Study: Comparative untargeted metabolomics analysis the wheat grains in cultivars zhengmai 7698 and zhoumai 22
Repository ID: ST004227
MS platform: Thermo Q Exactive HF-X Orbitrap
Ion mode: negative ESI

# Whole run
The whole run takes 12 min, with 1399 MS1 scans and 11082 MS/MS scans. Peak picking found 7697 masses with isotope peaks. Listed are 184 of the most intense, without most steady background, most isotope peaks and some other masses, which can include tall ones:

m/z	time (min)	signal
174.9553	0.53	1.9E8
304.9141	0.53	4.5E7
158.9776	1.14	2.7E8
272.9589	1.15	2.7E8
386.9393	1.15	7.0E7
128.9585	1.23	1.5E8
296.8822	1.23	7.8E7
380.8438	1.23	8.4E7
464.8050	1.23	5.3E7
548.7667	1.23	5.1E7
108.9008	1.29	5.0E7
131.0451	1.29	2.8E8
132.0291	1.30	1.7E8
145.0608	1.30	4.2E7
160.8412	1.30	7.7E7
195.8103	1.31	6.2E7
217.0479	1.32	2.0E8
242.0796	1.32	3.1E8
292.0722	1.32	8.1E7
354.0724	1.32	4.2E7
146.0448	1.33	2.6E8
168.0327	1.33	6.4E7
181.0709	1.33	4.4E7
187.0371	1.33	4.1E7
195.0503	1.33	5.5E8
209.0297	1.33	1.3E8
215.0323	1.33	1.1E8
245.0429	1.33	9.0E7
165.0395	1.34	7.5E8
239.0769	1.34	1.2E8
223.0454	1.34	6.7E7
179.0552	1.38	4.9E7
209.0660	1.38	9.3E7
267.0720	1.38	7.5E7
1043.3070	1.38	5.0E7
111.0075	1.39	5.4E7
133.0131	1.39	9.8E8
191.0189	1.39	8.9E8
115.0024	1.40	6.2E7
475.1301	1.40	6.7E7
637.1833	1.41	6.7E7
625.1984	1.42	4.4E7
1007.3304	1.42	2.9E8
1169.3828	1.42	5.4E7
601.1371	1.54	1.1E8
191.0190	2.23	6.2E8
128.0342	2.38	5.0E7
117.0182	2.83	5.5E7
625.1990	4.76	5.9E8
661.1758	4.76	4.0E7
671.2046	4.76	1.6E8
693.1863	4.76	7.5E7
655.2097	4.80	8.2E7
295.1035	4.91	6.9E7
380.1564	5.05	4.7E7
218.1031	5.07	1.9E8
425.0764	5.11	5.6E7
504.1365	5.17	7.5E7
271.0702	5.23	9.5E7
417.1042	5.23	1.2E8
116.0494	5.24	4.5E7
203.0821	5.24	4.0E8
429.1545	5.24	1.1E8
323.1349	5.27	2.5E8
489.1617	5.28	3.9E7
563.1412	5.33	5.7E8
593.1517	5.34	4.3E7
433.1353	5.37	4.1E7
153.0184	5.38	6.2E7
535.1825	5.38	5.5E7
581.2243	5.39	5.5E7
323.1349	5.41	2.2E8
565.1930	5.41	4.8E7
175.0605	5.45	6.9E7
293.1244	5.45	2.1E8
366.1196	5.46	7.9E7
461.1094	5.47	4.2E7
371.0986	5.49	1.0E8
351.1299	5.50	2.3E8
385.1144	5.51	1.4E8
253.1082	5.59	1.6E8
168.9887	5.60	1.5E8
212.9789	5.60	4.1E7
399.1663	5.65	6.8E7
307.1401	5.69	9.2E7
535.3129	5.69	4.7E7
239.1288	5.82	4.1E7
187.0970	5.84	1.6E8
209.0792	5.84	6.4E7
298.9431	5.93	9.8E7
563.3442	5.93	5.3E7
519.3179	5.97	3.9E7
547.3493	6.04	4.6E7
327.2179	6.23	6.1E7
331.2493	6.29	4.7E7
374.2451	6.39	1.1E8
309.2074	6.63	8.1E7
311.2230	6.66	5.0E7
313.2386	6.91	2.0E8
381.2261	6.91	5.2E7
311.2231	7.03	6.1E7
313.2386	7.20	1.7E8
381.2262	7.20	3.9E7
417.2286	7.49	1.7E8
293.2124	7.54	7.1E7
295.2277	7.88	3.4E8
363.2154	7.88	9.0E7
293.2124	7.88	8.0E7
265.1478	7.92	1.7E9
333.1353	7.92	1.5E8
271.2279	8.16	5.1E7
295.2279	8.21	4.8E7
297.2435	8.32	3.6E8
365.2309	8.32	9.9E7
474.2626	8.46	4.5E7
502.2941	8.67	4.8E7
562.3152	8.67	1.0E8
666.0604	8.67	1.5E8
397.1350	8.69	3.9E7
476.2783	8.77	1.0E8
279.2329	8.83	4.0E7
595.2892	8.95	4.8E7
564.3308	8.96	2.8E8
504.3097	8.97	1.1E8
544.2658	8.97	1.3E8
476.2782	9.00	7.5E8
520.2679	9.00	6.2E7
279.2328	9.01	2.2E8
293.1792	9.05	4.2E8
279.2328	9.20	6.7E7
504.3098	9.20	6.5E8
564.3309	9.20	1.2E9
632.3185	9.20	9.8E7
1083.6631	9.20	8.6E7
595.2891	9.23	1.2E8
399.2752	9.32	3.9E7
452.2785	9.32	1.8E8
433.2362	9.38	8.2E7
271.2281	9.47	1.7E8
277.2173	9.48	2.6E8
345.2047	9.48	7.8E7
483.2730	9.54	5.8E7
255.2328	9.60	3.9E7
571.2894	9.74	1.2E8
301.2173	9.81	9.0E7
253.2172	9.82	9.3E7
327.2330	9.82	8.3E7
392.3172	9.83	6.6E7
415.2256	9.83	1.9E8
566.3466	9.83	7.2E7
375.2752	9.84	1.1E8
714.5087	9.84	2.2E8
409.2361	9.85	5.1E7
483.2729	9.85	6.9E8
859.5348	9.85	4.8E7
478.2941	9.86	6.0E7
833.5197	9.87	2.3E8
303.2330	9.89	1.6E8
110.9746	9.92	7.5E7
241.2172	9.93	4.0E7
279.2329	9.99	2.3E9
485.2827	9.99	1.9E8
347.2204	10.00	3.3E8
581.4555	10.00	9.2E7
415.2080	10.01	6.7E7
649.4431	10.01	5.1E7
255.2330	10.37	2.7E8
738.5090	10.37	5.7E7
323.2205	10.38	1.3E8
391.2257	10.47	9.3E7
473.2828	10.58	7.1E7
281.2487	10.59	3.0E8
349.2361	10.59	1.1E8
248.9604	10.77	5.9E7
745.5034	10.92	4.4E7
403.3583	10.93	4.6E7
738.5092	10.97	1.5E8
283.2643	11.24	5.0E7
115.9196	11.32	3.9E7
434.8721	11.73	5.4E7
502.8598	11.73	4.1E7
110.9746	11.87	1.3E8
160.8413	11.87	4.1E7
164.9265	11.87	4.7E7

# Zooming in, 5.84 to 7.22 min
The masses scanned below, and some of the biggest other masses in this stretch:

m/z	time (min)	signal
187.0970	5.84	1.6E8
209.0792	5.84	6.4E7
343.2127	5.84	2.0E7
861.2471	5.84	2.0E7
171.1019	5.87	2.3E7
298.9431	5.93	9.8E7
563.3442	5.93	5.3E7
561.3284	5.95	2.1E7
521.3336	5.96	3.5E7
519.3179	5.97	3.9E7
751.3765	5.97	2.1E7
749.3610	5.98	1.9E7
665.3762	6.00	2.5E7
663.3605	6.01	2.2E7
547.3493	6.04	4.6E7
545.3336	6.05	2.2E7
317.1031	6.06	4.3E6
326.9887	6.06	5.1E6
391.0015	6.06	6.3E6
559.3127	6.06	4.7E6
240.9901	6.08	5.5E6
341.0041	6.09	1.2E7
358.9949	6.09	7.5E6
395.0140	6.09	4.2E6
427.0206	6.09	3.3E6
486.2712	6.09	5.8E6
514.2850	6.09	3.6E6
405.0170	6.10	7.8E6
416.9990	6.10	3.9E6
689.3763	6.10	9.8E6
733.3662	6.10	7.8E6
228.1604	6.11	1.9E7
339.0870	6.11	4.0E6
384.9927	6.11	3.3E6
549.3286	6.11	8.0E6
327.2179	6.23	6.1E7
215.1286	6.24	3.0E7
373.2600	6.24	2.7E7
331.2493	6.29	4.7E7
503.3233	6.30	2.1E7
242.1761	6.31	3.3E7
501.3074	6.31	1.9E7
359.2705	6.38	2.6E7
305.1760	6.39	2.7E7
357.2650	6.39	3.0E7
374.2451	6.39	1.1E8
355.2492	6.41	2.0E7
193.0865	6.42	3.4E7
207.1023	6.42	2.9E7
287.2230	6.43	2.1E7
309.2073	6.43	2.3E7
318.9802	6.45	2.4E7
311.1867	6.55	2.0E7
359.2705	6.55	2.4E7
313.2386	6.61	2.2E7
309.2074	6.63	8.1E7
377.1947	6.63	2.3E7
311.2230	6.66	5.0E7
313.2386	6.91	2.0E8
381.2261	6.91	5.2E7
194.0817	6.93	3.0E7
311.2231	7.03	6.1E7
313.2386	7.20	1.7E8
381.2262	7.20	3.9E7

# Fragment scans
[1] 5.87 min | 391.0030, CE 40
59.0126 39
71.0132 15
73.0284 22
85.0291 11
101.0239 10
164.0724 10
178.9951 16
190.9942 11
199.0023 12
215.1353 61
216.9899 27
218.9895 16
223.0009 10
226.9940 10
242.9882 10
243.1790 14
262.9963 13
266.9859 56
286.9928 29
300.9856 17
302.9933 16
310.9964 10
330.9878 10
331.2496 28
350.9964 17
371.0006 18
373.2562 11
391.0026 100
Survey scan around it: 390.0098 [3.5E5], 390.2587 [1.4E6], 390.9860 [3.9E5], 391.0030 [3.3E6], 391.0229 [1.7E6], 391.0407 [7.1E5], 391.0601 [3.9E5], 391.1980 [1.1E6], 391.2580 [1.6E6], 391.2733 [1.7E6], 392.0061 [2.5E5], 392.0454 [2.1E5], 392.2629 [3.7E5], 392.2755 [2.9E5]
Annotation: Formula: undetermined. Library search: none. The spectrum may be mixed.

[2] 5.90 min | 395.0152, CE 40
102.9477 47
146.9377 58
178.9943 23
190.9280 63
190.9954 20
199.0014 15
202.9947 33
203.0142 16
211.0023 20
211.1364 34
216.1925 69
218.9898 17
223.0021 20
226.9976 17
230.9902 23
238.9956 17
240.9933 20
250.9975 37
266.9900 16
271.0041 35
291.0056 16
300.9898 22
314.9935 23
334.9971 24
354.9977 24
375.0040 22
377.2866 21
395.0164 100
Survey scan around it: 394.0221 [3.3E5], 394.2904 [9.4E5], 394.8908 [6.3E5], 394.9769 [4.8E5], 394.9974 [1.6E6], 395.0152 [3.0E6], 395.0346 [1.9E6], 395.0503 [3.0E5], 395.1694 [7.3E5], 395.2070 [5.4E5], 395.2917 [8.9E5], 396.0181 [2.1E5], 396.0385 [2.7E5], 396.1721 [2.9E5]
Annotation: Formula: undetermined. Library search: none. The spectrum may be mixed.

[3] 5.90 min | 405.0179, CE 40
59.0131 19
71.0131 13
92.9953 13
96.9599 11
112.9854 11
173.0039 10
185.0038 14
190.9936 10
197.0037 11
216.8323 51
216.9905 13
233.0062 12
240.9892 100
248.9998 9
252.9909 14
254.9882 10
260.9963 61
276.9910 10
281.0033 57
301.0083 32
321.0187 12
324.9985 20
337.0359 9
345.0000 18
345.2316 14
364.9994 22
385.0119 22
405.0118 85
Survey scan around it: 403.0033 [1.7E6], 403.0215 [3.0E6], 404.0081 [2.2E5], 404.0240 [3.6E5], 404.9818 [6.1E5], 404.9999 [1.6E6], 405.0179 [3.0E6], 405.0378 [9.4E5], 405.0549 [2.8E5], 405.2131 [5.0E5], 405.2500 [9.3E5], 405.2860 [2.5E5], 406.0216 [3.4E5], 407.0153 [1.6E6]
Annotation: Formula: undetermined. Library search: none. The spectrum may be mixed.

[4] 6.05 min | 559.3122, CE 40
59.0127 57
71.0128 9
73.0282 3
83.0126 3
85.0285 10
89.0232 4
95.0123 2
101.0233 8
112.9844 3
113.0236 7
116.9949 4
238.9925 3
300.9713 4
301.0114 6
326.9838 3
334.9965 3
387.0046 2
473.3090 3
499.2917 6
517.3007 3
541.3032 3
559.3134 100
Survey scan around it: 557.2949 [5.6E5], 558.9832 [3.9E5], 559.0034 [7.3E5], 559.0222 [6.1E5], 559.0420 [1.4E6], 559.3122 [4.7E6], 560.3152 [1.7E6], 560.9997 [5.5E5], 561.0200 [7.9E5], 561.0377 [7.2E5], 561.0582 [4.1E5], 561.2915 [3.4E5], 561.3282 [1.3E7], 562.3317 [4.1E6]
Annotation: Formula: undetermined. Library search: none.

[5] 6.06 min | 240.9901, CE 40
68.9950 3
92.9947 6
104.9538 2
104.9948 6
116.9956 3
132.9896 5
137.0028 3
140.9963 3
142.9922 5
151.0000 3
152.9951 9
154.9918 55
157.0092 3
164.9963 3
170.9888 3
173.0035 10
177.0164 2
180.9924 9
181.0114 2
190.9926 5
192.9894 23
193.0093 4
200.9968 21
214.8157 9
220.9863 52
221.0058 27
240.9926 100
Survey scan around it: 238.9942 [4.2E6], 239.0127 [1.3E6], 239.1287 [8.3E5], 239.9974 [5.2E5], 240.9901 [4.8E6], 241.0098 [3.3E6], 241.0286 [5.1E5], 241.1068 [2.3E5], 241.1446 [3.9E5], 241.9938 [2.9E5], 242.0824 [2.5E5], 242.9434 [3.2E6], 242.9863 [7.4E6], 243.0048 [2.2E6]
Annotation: Best ion formula, uncertain: C8H2F5O3-.
Annotated peaks: 68.9950 CF3- (loss of C7H2F2O3) | 92.9947 C3F3- (loss of C5H2F2O3) | 104.9948 C4F3- (loss of C4H2F2O3) | 116.9956 C5F3- (loss of C3H2F2O3) | 132.9896 C5F3O- (loss of C3H2F2O2) | 140.9963 C4HF4O- (loss of C4HFO2) | 142.9922 C4F5- (loss of C4H2O3) | 154.9918 C5F5- (loss of C3H2O3) | 220.9863 C8HF4O3- (loss of HF) | 240.9926 C8H2F5O3- precursor

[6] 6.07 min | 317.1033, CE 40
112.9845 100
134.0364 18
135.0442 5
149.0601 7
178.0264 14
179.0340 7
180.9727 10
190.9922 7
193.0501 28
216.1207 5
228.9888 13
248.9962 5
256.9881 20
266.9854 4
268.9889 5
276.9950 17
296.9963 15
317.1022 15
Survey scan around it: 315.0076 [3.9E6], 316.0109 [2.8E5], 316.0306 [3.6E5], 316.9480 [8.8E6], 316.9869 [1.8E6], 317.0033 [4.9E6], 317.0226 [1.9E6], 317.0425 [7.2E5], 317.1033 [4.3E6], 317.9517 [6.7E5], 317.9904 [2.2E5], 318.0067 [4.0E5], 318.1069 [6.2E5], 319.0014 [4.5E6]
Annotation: Best ion formula, uncertain: C17H17O6-. Much of the strong signal is not assigned to this ion. The spectrum may be mixed.

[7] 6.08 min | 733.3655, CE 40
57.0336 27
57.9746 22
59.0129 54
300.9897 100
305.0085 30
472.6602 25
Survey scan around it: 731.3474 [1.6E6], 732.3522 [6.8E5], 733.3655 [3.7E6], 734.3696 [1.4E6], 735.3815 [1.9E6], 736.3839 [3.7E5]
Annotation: Ranked ion formulas (unconfirmed): C46H54O6P- 0.17. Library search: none.

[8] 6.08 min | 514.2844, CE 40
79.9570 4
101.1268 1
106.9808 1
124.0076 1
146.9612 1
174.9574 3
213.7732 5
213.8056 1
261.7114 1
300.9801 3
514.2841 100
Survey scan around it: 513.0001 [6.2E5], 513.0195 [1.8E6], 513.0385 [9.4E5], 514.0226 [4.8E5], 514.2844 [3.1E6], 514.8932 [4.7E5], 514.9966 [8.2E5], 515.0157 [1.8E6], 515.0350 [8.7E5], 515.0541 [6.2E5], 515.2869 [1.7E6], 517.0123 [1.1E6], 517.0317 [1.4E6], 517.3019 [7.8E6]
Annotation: Composition C26H44NO7S-; not identified further. The spectrum may be mixed.

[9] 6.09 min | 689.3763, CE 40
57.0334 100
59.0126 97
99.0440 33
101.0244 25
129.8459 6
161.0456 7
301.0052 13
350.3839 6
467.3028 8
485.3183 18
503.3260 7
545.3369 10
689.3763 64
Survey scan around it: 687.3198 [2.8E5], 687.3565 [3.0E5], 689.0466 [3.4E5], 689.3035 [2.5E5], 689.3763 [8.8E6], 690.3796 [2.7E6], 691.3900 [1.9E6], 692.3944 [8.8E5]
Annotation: Ranked ion formulas (unconfirmed): C35H53N4O10- 0.10. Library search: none.

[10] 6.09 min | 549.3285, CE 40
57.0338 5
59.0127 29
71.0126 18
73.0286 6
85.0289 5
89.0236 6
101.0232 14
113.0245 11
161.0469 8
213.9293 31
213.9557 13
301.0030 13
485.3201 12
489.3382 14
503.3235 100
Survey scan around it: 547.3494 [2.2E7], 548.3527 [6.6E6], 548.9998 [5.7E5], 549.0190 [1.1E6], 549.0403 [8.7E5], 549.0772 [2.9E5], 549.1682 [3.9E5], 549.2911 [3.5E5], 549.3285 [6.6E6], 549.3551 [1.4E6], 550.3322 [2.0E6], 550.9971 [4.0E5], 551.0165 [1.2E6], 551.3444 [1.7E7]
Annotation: Composition C27H49O11-; not identified further. This ion alone may not settle the call.

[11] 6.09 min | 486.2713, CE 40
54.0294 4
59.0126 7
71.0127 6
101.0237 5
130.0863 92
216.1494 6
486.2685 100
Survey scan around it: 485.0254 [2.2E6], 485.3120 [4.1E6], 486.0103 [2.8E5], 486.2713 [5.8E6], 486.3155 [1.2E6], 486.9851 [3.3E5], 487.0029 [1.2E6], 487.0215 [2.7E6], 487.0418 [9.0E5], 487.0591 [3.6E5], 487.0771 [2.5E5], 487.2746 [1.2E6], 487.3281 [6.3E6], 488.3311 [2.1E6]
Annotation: Likely formula C24H41NO9 ([M-H]-, ion C24H40NO9-). Likely class: Carboxylic acids and derivatives.
Annotated peaks: 59.0126 C2H3O2- | 71.0127 C3H3O2- | 101.0237 C4H5O3- | 130.0863 C6H12NO2- | 486.2685 C24H40NO9- precursor

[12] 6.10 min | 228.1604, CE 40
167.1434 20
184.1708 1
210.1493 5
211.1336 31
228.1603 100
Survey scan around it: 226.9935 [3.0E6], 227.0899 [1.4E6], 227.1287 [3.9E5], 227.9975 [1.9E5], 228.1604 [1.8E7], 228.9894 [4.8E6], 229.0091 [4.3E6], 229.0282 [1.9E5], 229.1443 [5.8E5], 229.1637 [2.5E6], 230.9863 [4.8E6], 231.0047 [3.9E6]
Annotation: Likely formula C12H23NO3 ([M-H]-, ion C12H22NO3-). Likely class: Fatty Acyls.
Annotated peaks: 167.1434 C11H19O- (loss of CH3NO2) | 210.1493 C12H20NO2- (loss of H2O) | 211.1336 C12H19O3- (loss of NH3) | 228.1603 C12H22NO3- precursor
Possible structures for C12H23NO3 [M-H]- (probability): 12-amino-12-oxododecanoic acid, NC(=O)CCCCCCCCCCC(=O)O (in silico) (0.12) | not listed (0.88)

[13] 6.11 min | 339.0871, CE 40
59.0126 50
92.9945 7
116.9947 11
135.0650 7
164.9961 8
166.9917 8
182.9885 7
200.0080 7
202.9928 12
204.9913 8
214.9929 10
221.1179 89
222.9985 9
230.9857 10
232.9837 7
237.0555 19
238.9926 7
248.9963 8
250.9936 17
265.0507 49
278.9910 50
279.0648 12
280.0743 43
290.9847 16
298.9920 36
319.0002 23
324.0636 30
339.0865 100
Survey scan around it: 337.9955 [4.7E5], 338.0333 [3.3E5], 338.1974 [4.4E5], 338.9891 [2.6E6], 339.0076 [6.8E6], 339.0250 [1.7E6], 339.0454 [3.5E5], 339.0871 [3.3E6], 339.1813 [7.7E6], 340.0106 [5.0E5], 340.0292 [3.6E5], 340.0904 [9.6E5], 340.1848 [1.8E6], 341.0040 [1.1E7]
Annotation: Best ion formula, uncertain: C19H15O6-. The spectrum may be mixed.

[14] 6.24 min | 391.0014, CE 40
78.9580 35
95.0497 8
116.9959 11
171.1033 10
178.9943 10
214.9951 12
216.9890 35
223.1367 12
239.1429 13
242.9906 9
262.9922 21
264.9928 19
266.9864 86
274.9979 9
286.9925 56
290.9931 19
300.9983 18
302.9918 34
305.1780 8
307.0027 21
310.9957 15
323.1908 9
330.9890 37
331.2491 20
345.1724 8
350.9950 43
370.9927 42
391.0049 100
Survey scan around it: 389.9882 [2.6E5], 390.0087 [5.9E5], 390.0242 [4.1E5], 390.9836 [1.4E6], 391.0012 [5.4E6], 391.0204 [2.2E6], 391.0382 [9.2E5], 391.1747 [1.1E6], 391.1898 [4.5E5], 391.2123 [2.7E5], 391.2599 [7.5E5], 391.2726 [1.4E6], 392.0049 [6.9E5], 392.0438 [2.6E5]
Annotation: Losses from the precursor: HF to 370.9927. Formula: undetermined. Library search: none. The spectrum may be mixed.

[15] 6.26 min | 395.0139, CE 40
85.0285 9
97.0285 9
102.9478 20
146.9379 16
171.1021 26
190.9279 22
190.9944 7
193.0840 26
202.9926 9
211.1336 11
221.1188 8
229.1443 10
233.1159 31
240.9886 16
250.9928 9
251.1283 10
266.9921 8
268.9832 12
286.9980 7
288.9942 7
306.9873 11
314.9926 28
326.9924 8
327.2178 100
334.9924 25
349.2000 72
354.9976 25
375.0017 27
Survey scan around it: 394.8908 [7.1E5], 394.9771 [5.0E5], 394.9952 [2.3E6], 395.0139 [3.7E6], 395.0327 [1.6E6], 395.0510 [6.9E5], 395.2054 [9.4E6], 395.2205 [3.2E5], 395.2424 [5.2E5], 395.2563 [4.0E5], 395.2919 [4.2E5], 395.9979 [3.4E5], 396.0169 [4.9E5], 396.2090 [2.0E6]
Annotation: Formula: undetermined. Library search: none. The spectrum may be mixed.

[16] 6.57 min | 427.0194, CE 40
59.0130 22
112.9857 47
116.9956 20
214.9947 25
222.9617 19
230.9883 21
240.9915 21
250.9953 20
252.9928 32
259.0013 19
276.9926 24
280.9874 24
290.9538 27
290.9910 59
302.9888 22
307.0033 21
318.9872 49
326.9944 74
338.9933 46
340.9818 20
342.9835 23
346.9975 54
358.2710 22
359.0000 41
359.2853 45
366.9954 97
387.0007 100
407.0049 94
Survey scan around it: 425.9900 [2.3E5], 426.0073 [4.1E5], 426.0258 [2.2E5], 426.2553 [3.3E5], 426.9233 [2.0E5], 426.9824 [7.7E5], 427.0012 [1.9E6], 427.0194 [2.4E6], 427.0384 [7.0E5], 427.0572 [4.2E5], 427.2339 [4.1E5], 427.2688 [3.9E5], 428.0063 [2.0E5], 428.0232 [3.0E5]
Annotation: Losses from the precursor: C2H4O2 to 366.9954. Formula: undetermined. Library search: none. The spectrum may be mixed.

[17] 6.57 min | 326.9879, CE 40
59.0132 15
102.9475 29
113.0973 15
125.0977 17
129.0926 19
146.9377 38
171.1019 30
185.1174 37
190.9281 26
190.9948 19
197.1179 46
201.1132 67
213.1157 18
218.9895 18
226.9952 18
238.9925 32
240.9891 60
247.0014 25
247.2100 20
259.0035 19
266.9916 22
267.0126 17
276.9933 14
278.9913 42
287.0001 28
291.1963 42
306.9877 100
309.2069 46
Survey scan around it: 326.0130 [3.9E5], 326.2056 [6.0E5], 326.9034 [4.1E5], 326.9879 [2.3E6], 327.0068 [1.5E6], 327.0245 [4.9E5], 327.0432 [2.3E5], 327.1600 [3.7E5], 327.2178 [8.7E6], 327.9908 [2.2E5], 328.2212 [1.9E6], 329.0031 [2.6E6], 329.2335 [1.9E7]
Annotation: Formula: undetermined. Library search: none. The spectrum may be mixed.

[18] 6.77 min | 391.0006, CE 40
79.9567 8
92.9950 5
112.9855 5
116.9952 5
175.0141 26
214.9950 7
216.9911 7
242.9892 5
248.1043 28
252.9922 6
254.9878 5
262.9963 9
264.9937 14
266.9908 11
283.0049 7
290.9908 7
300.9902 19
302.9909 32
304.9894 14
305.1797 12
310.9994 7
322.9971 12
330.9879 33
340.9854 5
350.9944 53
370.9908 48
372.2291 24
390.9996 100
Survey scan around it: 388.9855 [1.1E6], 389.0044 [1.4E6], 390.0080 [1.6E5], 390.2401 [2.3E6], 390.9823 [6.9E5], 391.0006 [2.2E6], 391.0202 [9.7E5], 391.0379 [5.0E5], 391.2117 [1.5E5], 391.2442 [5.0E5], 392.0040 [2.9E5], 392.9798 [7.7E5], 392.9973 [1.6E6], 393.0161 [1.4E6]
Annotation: Reads as metal adduct ion. The spectrum may be mixed.

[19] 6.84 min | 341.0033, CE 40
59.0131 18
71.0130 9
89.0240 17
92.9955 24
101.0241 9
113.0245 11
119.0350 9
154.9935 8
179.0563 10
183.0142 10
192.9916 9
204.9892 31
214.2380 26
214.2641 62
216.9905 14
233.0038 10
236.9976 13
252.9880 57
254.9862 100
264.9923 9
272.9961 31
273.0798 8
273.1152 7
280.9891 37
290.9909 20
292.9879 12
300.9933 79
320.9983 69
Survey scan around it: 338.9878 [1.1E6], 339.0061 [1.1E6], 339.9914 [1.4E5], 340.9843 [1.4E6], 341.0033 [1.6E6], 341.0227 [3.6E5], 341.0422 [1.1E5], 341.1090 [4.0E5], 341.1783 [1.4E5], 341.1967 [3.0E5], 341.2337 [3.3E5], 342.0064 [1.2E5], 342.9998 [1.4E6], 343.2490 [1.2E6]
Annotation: Formula: undetermined. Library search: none. The spectrum may be mixed.

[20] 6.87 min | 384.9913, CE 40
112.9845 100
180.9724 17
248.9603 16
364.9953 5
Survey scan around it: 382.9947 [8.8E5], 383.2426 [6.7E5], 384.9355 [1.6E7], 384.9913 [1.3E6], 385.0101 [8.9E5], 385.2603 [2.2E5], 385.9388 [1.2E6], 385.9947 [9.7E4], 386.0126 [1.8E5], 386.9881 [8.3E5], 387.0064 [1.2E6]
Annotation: Reads as inorganic or metal-containing ion. The spectrum may be mixed.

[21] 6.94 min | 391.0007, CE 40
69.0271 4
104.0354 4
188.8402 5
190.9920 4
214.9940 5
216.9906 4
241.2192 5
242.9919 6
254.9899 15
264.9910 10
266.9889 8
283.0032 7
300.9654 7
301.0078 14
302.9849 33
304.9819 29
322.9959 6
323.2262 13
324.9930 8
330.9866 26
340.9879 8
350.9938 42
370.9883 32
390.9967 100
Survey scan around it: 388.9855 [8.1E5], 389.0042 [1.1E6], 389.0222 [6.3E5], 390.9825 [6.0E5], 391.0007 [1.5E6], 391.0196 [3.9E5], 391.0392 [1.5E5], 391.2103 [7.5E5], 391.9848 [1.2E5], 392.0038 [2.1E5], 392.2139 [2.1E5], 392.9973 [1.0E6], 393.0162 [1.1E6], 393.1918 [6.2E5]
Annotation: Reads as metal adduct ion. The spectrum may be mixed.

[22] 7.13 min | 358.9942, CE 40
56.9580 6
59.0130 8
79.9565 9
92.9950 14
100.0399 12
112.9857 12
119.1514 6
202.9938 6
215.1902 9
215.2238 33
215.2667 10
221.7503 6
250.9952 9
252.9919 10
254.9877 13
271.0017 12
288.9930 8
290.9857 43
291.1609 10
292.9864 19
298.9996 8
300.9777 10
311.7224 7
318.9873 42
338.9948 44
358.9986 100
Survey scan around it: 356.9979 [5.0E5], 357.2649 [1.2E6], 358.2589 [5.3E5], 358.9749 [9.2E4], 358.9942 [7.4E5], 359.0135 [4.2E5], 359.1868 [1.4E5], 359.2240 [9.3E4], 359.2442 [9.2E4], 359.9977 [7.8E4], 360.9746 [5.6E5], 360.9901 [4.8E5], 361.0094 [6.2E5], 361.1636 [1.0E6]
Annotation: Formula: undetermined. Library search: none. The spectrum may be mixed.

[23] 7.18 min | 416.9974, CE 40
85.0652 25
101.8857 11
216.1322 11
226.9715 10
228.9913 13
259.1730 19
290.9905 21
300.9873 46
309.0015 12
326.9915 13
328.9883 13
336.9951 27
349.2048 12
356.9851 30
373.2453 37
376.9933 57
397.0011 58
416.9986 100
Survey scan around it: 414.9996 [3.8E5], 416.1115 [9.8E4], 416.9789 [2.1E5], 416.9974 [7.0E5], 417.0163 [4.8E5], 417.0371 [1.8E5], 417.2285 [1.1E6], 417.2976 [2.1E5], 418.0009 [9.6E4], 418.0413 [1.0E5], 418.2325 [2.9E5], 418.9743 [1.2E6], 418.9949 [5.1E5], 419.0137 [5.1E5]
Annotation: Best ion formula, uncertain: C14H8F7N2OS2-. This ion alone may not settle the call. The spectrum may be mixed.

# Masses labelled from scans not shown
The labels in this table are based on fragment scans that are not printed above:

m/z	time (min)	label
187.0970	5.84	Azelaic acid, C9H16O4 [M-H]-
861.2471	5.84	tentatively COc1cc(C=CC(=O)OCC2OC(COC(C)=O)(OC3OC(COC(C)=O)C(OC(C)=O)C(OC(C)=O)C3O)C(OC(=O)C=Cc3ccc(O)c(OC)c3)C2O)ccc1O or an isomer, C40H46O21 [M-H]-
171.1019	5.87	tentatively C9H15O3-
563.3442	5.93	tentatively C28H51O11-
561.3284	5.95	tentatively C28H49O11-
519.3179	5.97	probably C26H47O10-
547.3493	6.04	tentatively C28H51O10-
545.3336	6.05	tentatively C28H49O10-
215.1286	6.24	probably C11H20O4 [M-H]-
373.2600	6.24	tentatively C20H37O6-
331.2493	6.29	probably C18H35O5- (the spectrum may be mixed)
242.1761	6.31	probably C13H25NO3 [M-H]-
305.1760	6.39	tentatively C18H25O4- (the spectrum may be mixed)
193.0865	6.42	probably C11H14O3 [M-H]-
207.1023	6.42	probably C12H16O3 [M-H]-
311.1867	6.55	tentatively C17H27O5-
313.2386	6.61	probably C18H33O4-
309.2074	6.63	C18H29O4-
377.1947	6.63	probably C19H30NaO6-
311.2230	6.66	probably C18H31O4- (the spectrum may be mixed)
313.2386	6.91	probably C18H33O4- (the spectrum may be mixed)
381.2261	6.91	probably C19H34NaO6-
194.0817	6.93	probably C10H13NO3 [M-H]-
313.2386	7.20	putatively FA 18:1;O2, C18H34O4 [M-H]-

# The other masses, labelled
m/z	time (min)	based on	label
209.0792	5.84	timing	probably [M+Na-2H]- of the molecule that gives 187.0970 (Azelaic acid)
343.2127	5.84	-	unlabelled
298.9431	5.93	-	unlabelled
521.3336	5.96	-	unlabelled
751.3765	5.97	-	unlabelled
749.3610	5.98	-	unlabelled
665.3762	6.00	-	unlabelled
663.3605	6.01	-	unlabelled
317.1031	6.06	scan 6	tentatively C17H17O6- (the spectrum may be mixed)
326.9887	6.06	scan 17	unlabelled
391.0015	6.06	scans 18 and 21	probably a metal adduct ion
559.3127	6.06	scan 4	unlabelled
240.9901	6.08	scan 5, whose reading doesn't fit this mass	unlabelled
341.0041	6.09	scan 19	unlabelled
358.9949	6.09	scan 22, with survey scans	probably an isotope peak of 356.9985
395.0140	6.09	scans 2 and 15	unlabelled
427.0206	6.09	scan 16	unlabelled
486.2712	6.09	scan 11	probably C24H41NO9 [M-H]-
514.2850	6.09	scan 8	probably C26H44NO7S- (the spectrum may be mixed)
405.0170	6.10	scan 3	unlabelled
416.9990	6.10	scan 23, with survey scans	probably an isotope peak of 415.0017, and not the ion that its scan alone suggests
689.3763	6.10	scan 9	unlabelled
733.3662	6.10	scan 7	unlabelled
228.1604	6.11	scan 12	probably C12H23NO3 [M-H]-
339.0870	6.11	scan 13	tentatively C19H15O6- (the spectrum may be mixed)
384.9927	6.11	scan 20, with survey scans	probably an isotope peak of 382.9953
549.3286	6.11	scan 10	probably C27H49O11-
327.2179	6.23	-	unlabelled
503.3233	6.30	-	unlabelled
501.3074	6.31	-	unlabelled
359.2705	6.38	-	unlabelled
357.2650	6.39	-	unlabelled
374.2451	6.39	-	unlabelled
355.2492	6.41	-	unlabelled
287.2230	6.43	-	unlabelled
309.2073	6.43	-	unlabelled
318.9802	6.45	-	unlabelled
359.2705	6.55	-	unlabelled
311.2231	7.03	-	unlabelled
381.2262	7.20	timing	probably [M-H+HCOONa]- of the molecule that gives 313.2386 (putatively FA 18:1;O2)

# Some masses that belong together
- At 5.84 min, 2 masses probably come from one molecule, Azelaic acid (C9H16O4): 187.0970 [M-H]- and 209.0792 [M+Na-2H]-.
- At 7.20 min, 2 masses probably come from one molecule, putatively FA 18:1;O2 (C18H34O4): 313.2386 [M-H]- and 381.2262 [M-H+HCOONa]-.